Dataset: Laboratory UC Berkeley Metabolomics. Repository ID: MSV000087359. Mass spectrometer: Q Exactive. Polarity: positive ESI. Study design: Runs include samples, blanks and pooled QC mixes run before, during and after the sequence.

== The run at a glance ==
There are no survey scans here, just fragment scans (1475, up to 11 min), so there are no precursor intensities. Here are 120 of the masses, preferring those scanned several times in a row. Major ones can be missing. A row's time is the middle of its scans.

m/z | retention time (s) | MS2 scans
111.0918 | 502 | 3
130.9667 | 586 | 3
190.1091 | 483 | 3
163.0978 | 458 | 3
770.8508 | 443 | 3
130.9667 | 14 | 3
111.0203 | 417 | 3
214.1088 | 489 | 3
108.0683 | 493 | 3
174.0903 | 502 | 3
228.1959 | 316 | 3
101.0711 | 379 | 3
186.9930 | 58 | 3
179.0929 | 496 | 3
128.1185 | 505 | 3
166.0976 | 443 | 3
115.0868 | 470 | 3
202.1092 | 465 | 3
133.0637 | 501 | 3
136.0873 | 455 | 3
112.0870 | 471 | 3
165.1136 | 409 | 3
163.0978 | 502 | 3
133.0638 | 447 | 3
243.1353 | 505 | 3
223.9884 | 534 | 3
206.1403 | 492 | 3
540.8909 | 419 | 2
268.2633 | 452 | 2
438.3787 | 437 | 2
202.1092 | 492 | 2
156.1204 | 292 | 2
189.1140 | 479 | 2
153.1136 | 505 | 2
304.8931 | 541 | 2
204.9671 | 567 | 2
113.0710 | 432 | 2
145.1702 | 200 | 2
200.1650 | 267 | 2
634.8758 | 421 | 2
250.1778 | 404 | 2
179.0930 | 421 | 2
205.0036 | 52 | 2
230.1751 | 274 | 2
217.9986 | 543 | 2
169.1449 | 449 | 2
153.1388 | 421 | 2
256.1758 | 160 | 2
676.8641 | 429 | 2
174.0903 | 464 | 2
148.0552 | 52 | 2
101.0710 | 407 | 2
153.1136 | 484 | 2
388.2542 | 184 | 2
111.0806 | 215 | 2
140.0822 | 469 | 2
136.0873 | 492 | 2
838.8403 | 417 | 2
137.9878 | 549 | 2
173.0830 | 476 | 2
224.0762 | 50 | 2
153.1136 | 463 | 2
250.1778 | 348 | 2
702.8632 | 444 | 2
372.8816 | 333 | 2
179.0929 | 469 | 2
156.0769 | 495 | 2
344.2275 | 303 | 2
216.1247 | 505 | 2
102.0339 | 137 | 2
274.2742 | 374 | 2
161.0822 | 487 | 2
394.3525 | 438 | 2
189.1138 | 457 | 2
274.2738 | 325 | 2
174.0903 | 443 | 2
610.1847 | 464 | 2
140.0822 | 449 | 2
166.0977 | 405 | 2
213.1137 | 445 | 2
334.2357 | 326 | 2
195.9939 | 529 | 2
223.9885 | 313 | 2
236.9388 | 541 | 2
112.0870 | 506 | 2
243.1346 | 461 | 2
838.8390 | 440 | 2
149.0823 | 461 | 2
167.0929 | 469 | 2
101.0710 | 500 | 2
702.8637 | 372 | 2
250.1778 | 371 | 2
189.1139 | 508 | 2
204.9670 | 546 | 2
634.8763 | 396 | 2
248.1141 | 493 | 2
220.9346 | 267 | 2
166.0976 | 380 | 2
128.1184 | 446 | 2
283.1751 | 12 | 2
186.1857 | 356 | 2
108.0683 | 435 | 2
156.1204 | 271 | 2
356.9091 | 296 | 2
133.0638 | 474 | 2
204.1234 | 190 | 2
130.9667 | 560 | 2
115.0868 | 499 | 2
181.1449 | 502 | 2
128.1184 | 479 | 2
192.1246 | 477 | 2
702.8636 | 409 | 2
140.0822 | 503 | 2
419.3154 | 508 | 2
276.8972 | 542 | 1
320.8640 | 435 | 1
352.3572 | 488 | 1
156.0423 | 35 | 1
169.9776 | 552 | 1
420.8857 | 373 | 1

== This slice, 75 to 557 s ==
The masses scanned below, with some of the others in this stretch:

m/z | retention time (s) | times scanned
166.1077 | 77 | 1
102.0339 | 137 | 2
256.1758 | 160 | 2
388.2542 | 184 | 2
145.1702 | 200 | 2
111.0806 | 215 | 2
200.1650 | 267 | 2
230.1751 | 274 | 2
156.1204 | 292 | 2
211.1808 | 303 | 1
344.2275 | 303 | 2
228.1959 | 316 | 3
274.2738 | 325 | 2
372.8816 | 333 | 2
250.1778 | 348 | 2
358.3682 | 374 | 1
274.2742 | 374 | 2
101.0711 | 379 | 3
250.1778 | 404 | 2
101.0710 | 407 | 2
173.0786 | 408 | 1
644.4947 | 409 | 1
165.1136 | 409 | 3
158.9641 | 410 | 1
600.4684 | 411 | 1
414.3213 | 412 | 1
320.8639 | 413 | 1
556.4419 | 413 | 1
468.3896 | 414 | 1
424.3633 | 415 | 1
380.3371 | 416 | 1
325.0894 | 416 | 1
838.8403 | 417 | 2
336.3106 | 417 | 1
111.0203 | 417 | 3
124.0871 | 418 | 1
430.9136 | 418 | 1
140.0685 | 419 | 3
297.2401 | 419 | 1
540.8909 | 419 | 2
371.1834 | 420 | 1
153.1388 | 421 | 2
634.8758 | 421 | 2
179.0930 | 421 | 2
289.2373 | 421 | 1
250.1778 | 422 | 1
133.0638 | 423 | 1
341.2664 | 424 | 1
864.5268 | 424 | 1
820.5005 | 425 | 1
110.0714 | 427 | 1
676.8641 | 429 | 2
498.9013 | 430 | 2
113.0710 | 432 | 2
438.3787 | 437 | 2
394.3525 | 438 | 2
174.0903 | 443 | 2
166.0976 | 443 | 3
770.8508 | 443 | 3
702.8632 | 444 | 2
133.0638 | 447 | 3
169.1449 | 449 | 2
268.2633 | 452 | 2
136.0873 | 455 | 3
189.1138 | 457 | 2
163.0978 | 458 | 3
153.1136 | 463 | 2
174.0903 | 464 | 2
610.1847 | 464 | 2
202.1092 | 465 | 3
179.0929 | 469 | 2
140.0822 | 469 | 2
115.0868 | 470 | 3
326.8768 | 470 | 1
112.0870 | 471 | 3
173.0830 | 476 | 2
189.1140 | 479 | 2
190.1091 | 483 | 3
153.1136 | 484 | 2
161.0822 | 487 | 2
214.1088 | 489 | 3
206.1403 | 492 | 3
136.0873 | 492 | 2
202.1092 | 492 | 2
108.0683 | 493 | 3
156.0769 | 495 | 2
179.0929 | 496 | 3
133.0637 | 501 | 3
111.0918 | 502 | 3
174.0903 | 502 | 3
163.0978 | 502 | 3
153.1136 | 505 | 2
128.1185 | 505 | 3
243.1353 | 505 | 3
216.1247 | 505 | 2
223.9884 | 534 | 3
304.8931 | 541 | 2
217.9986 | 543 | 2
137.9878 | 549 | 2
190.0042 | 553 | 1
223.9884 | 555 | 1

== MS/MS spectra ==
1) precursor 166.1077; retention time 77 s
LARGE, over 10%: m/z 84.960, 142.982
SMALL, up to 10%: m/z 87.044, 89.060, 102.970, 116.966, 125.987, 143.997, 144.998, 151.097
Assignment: Likely formula C6H12O4 ([M+NH4]+, ion C6H16NO4+). Much of the strong signal is not assigned to this ion.

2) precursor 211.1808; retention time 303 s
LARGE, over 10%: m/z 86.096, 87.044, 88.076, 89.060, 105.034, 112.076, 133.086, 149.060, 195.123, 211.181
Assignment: Likely formula C12H22N2O ([M+H]+, ion C12H23N2O+). Estimated probability 0.89.
Possible structures for C12H22N2O [M+H]+ (probability): 0.13 N-cyclohexylpiperidine-1-carboxamide, O=C(NC1CCCCC1)N1CCCCC1 | 0.87 something else
Peaks: m/z 211.181 C12H23N2O+ precursor | m/z 112.076 C6H10NO+ (loss of C6H13N) | m/z 105.034 C7H5O+ | m/z 88.076 C4H10NO+ | m/z 86.096 C5H12N+

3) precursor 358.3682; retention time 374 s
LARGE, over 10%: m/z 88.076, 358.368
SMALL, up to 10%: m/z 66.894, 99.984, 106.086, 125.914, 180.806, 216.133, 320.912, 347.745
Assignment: Ion formula probably C22H48NO2+.

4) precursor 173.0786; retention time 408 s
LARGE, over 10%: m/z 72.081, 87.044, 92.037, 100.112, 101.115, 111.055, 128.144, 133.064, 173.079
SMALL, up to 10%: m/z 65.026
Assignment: Ion formula probably C6H14NaO4+. Another ion of the same compound would help confirm this. Much of the strong signal is not assigned to this ion.

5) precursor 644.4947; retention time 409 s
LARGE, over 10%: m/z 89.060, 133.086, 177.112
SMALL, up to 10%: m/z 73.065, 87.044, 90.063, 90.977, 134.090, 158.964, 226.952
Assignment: Likely formula C32H66O11 ([M+NH4]+, ion C32H70NO11+). Estimated probability 0.86. Likely class: Organooxygen compounds.
Possible structures for C32H66O11 [M+NH4]+ (probability): 0.37 CCCCCCCCCCCCOCCOCCOCCOCCOCCOCCOCCOCCOCCOCCO | 0.06 CC(C)CC(C)CC(CC(C)C)OCCOCCOCCOCCOCCOCCOCCOCCOCCOCCO | 0.04 CCCCCCCCCCC(C)OCCOCCOCCOCCOCCOCCOCCOCCOCCOCCO (in silico) | 0.53 something else
Peaks: m/z 177.112 C8H17O4+ | m/z 133.086 C6H13O3+ | m/z 89.060 C4H9O2+ | m/z 87.044 C4H7O2+

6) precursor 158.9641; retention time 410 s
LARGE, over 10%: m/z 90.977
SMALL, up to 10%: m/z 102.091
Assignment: Likely salt cluster ion. Estimated probability 0.80.

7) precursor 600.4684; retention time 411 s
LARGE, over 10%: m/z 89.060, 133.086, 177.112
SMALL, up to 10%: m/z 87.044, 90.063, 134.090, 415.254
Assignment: [M+NH4]+ of C30H62O10; probably Polidocanol, CCCCCCCCCCCCOCCOCCOCCOCCOCCOCCOCCOCCOCCO or a near isomer. Estimated probability 0.85. Likely class: Organooxygen compounds.
Peaks: m/z 415.254 C18H39O10+ | m/z 177.112 C8H17O4+ | m/z 133.086 C6H13O3+ | m/z 89.060 C4H9O2+

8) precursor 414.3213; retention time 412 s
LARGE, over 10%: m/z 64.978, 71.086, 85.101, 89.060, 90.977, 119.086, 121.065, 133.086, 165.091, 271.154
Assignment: [M+NH4]+ of C23H40O5; a weak lead is nonoxynol 4, CCCCCCCCCc1ccc(OCCOCCOCCOCCO)cc1 or something close to it. Estimated probability 0.51.
Peaks: m/z 271.154 C14H23O5+ | m/z 165.091 C10H13O2+ | m/z 121.065 C8H9O+ | m/z 119.086 C9H11+ | m/z 85.101 C6H13+ | m/z 71.086 C5H11+

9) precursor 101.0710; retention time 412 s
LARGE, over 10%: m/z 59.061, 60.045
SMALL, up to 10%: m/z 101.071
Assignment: Likely formula C4H8N2O ([M+H]+, ion C4H9N2O+). Estimated probability 0.82. Likely class: Carboxylic acids and derivatives.
Possible structures for C4H8N2O [M+H]+ (probability): 0.20 N-(1-aminoethylidene)acetamide, CC(=O)N=C(C)N | 0.05 N-(methyliminomethyl)acetamide, CN=CNC(C)=O | 0.75 something else
Peaks: m/z 101.071 C4H9N2O+ precursor | m/z 60.045 C2H6NO+ (loss of C2H3N) | m/z 59.061 C2H7N2+ (loss of C2H2O)

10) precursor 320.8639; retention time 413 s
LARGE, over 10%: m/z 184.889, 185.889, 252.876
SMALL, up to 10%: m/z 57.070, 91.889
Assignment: Likely inorganic or metal-containing ion. Estimated probability 0.80.

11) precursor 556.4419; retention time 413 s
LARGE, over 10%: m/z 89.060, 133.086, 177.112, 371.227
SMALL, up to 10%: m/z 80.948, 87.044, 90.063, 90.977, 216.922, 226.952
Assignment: [M+NH4]+ of C28H58O9; probably Octaethylene glycol monododecyl ether, CCCCCCCCCCCCOCCOCCOCCOCCOCCOCCOCCOCCO or a near isomer. Estimated probability 0.72. Likely class: Organooxygen compounds.
Peaks: m/z 371.227 C16H35O9+ | m/z 177.112 C8H17O4+ | m/z 133.086 C6H13O3+ | m/z 89.060 C4H9O2+ | m/z 87.044 C4H7O2+

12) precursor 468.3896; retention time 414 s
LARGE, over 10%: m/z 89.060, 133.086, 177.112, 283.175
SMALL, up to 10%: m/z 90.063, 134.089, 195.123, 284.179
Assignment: Likely formula C24H50O7 ([M+NH4]+, ion C24H54NO7+). Estimated probability 0.84. Likely class: Organooxygen compounds.
Possible structures for C24H50O7 [M+NH4]+ (probability): 0.38 Hexaethylene glycol monododecyl ether, CCCCCCCCCCCCOCCOCCOCCOCCOCCOCCO | 0.05 CCCCCCCCCCC(C)OCCOCCOCCOCCOCCOCCO (in silico) | 0.57 something else
Peaks: m/z 283.175 C12H27O7+

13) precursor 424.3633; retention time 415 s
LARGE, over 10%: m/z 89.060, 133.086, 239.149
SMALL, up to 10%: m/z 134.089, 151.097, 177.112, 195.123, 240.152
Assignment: [M+NH4]+ of C22H46O6; probably Laureth-5, CCCCCCCCCCCCOCCOCCOCCOCCOCCO or a near isomer. Estimated probability 0.78. Likely class: Organooxygen compounds.
Possible structures for C22H46O6 [M+NH4]+ (probability): 0.49 Laureth-5, CCCCCCCCCCCCOCCOCCOCCOCCOCCO | 0.17 CCCCCCCCCCC(C)OCCOCCOCCOCCOCCO | 0.09 CCCCCCCCCC(CC)OCCOCCOCCOCCOCCO | 0.04 CCCCCCCC(CCCC)OCCOCCOCCOCCOCCO | 0.21 something else
Peaks: m/z 239.149 C10H23O6+ | m/z 195.123 C8H19O5+ | m/z 151.097 C6H15O4+

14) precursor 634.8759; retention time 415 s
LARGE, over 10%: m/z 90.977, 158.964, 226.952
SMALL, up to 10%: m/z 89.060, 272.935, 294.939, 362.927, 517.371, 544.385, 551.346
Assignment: Likely salt cluster ion. Estimated probability 0.80.

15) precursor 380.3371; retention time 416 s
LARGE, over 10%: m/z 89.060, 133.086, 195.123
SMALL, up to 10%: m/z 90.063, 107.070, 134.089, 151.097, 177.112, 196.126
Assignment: [M+NH4]+ of C20H42O5; a weak lead is 3,6,9,12-Tetraoxatetracosan-1-ol, CCCCCCCCCCCCOCCOCCOCCOCCO or something close to it. Estimated probability 0.69. Likely class: Organooxygen compounds.
Peaks: m/z 195.123 C8H19O5+ | m/z 151.097 C6H15O4+ | m/z 107.070 C4H11O3+

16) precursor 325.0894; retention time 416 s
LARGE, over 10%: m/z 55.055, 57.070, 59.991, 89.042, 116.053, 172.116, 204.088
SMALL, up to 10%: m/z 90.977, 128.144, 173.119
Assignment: Fragments with one fitting formula: 57.070 C4H9+, 55.055 C4H7+.

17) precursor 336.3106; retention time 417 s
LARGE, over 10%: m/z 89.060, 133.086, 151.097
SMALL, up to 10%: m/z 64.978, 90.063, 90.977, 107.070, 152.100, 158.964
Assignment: [M+NH4]+ of C18H38O4; probably Triethylene Glycol Monododecyl Ether, CCCCCCCCCCCCOCCOCCOCCO or a near isomer. Estimated probability 0.78. Likely class: Organooxygen compounds.
Peaks: m/z 151.097 C6H15O4+ | m/z 107.070 C4H11O3+

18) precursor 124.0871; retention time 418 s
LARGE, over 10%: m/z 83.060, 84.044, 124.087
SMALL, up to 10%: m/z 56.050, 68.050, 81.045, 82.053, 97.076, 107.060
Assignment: Composition C6H10N3+; not identified further. Estimated probability 0.96.
Peaks: m/z 124.087 C6H10N3+ precursor | m/z 107.060 C6H7N2+ (loss of NH3) | m/z 97.076 C5H9N2+ (loss of HCN) | m/z 83.060 C4H7N2+ (loss of C2H3N) | m/z 81.045 C4H5N2+ (loss of C2H5N) | m/z 68.050 C4H6N+ (loss of C2H4N2) | m/z 56.050 C3H6N+ (loss of C3H4N2)

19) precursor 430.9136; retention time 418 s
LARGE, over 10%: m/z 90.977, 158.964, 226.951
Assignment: Likely salt cluster ion. Estimated probability 0.84.

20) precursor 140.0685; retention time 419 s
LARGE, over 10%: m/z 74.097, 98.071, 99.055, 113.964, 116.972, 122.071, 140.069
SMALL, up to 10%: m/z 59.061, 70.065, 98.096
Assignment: Fragments with one fitting formula: 99.055 C4H7N2O+, 98.071 C4H8N3+, 70.065 C4H8N+, 59.061 C2H7N2+.

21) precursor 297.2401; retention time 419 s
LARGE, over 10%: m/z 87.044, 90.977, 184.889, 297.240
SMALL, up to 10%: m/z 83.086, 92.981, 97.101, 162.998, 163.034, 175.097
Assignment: Composition C16H34NaO3+; not identified further. Another ion of the same compound would help confirm this.

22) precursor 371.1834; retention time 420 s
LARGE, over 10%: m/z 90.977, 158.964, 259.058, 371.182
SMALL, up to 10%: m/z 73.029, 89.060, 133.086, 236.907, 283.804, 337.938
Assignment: Composition C20H28NaO5+; not identified further. Another ion of the same compound would help confirm this. Much of the strong signal is not assigned to this ion.

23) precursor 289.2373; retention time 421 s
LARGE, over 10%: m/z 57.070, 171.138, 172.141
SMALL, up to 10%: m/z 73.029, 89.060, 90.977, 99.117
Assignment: Tentatively 2-(2-butoxyethoxy)ethyl 2-ethylhexanoate, CCCCOCCOCCOC(=O)C(CC)CCCC (C16H32O4, [M+H]+). Estimated probability 0.51. Likely class: Fatty Acyls.
Possible structures for C16H32O4 [M+H]+ (probability): 0.51 2-(2-butoxyethoxy)ethyl 2-ethylhexanoate, CCCCOCCOCCOC(=O)C(CC)CCCC | 0.49 something else
Peaks: m/z 171.138 C10H19O2+ | m/z 57.070 C4H9+

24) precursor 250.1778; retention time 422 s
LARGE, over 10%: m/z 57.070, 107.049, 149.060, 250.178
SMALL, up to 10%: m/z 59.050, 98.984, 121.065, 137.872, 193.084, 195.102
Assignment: Fragments with one fitting formula: 59.050 C3H7O+, 57.070 C4H9+.

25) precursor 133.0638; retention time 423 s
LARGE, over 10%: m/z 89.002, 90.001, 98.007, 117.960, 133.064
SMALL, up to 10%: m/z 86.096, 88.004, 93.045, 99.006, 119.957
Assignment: Fragments with one fitting formula: 93.045 C5H5N2+, 86.096 C5H12N+.

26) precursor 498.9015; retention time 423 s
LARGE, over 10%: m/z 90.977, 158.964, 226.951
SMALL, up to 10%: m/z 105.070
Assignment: Likely salt cluster ion. Estimated probability 0.96.

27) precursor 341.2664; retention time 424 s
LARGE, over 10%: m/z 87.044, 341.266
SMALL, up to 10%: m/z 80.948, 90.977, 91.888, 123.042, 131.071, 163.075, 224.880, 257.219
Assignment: Composition C18H38NaO4+; not identified further. Another ion of the same compound would help confirm this.

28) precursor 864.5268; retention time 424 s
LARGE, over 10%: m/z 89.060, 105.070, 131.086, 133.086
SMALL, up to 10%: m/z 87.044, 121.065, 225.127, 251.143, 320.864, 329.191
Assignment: Fragments with one fitting formula: 133.086 C6H13O3+, 131.086 C10H11+, 121.065 C8H9O+, 105.070 C8H9+, 89.060 C4H9O2+, 87.044 C4H7O2+. Commonly read as 133.086 (polyethylene glycol unit), 89.060 (polyethylene glycol unit), though other structures fit.

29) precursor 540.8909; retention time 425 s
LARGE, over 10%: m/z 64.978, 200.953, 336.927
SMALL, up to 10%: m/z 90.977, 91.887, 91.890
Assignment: Likely inorganic or metal-containing ion. Estimated probability 0.80.

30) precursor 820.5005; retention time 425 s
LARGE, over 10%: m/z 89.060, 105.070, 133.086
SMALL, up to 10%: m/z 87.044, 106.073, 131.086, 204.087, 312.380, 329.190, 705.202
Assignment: Fragments with one fitting formula: 133.086 C6H13O3+, 131.086 C10H11+, 105.070 C8H9+, 89.060 C4H9O2+, 87.044 C4H7O2+. Commonly read as 133.086 (polyethylene glycol unit), 89.060 (polyethylene glycol unit), though other structures fit.

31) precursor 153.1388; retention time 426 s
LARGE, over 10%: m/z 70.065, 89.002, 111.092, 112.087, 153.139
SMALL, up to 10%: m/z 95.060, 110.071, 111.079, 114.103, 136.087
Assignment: Composition C9H17N2+; not identified further. A better scan would help confirm this.

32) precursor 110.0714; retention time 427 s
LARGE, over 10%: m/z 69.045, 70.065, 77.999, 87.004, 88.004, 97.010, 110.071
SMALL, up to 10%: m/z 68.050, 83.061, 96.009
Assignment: Ion formula probably C5H8N3+. A better scan would help confirm this. Much of the strong signal is not assigned to this ion.

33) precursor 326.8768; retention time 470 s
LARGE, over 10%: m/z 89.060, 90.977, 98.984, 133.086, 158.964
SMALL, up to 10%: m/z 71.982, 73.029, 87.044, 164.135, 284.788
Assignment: Likely inorganic or metal-containing ion. Estimated probability 0.80.

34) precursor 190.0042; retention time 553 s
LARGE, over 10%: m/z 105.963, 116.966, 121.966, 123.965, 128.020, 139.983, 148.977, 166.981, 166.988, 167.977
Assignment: Likely inorganic or metal-containing ion. Estimated probability 0.80.

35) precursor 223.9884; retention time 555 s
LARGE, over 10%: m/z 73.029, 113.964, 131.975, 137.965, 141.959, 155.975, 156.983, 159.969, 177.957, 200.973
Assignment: Likely inorganic or metal-containing ion. Estimated probability 0.80.

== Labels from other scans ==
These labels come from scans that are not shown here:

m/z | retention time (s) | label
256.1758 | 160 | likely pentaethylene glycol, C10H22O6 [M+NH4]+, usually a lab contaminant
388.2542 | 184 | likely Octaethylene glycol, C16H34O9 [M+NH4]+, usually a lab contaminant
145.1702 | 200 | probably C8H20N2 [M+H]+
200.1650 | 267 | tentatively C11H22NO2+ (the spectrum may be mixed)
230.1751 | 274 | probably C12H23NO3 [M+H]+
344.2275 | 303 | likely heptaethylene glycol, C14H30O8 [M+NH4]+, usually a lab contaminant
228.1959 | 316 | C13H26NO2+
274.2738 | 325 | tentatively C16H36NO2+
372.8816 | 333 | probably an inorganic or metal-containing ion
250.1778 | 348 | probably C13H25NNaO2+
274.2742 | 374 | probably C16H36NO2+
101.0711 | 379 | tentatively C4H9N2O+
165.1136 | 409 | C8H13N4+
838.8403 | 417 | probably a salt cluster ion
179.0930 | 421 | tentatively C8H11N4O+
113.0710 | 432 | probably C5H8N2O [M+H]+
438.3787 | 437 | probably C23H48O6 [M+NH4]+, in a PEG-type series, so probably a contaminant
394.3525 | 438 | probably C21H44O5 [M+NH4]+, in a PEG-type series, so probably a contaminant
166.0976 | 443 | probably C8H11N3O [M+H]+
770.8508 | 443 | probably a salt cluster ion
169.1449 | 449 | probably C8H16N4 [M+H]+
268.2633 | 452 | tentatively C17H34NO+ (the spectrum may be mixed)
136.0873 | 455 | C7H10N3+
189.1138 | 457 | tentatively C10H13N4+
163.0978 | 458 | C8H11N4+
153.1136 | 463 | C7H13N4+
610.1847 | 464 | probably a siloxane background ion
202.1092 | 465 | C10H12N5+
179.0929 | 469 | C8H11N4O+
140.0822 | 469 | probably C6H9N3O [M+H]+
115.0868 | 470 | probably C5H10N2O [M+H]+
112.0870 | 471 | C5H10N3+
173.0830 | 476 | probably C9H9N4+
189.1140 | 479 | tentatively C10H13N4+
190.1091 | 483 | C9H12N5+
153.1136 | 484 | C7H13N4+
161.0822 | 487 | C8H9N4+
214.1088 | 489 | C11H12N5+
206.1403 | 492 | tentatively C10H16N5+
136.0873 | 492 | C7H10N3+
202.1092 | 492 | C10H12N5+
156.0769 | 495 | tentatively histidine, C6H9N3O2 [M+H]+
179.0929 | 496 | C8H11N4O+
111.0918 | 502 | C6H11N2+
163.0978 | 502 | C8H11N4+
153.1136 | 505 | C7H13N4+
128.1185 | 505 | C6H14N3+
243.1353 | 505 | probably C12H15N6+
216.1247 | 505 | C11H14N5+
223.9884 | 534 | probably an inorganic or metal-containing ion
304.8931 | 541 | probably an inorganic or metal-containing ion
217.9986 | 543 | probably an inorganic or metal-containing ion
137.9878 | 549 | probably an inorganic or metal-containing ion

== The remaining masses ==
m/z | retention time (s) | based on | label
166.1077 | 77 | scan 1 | probably C6H12O4 [M+NH4]+ (the spectrum may be mixed)
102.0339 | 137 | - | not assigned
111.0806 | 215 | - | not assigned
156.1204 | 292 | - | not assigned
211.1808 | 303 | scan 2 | probably C12H22N2O [M+H]+
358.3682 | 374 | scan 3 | tentatively C22H48NO2+
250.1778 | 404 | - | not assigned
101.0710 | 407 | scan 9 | probably C4H8N2O [M+H]+
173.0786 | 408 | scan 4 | tentatively C6H14NaO4+ (the spectrum may be mixed)
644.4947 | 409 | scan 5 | probably C32H66O11 [M+NH4]+, in a PEG-type series, so probably a contaminant
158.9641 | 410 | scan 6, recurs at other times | probably a salt cluster ion (perhaps background, or a peak's tail)
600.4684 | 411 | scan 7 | likely Polidocanol or an isomer, C30H62O10 [M+NH4]+, usually a lab contaminant
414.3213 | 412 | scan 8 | tentatively nonoxynol 4 or an isomer, C23H40O5 [M+NH4]+, usually a lab contaminant
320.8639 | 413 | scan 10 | probably an inorganic or metal-containing ion
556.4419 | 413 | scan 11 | likely Octaethylene glycol monododecyl ether or an isomer, C28H58O9 [M+NH4]+, usually a lab contaminant
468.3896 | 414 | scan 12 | probably C24H50O7 [M+NH4]+, in a PEG-type series, so probably a contaminant
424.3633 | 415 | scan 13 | likely Laureth-5 or an isomer, C22H46O6 [M+NH4]+, usually a lab contaminant
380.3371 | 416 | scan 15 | tentatively 3,6,9,12-Tetraoxatetracosan-1-ol or an isomer, C20H42O5 [M+NH4]+, usually a lab contaminant
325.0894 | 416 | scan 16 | not assigned
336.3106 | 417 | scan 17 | likely Triethylene Glycol Monododecyl Ether or an isomer, C18H38O4 [M+NH4]+, usually a lab contaminant
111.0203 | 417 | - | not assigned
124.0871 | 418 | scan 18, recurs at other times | C6H10N3+ (perhaps background, or a peak's tail)
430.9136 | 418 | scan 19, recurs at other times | probably a salt cluster ion (perhaps background, or a peak's tail)
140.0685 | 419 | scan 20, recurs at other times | not assigned (perhaps background, or a peak's tail)
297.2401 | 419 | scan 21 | probably C16H34NaO3+
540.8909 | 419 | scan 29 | probably an inorganic or metal-containing ion
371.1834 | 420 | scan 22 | probably C20H28NaO5+ (the spectrum may be mixed)
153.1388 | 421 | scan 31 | probably C9H17N2+
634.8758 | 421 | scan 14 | probably a salt cluster ion
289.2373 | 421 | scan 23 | tentatively 2-(2-butoxyethoxy)ethyl 2-ethylhexanoate, C16H32O4 [M+H]+, usually a lab contaminant
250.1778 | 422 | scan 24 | not assigned
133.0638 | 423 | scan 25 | not assigned
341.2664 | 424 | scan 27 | probably C18H38NaO4+
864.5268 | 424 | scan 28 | not assigned
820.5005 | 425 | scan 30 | not assigned
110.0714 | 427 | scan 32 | tentatively C5H8N3+ (the spectrum may be mixed)
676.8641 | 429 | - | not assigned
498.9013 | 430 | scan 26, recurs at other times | probably a salt cluster ion (perhaps background, or a peak's tail)
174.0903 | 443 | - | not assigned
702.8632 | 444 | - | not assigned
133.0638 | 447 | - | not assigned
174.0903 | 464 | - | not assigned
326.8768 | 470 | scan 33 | probably an inorganic or metal-containing ion
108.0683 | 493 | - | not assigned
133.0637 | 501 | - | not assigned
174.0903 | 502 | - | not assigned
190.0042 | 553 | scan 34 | probably an inorganic or metal-containing ion
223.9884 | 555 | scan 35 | probably an inorganic or metal-containing ion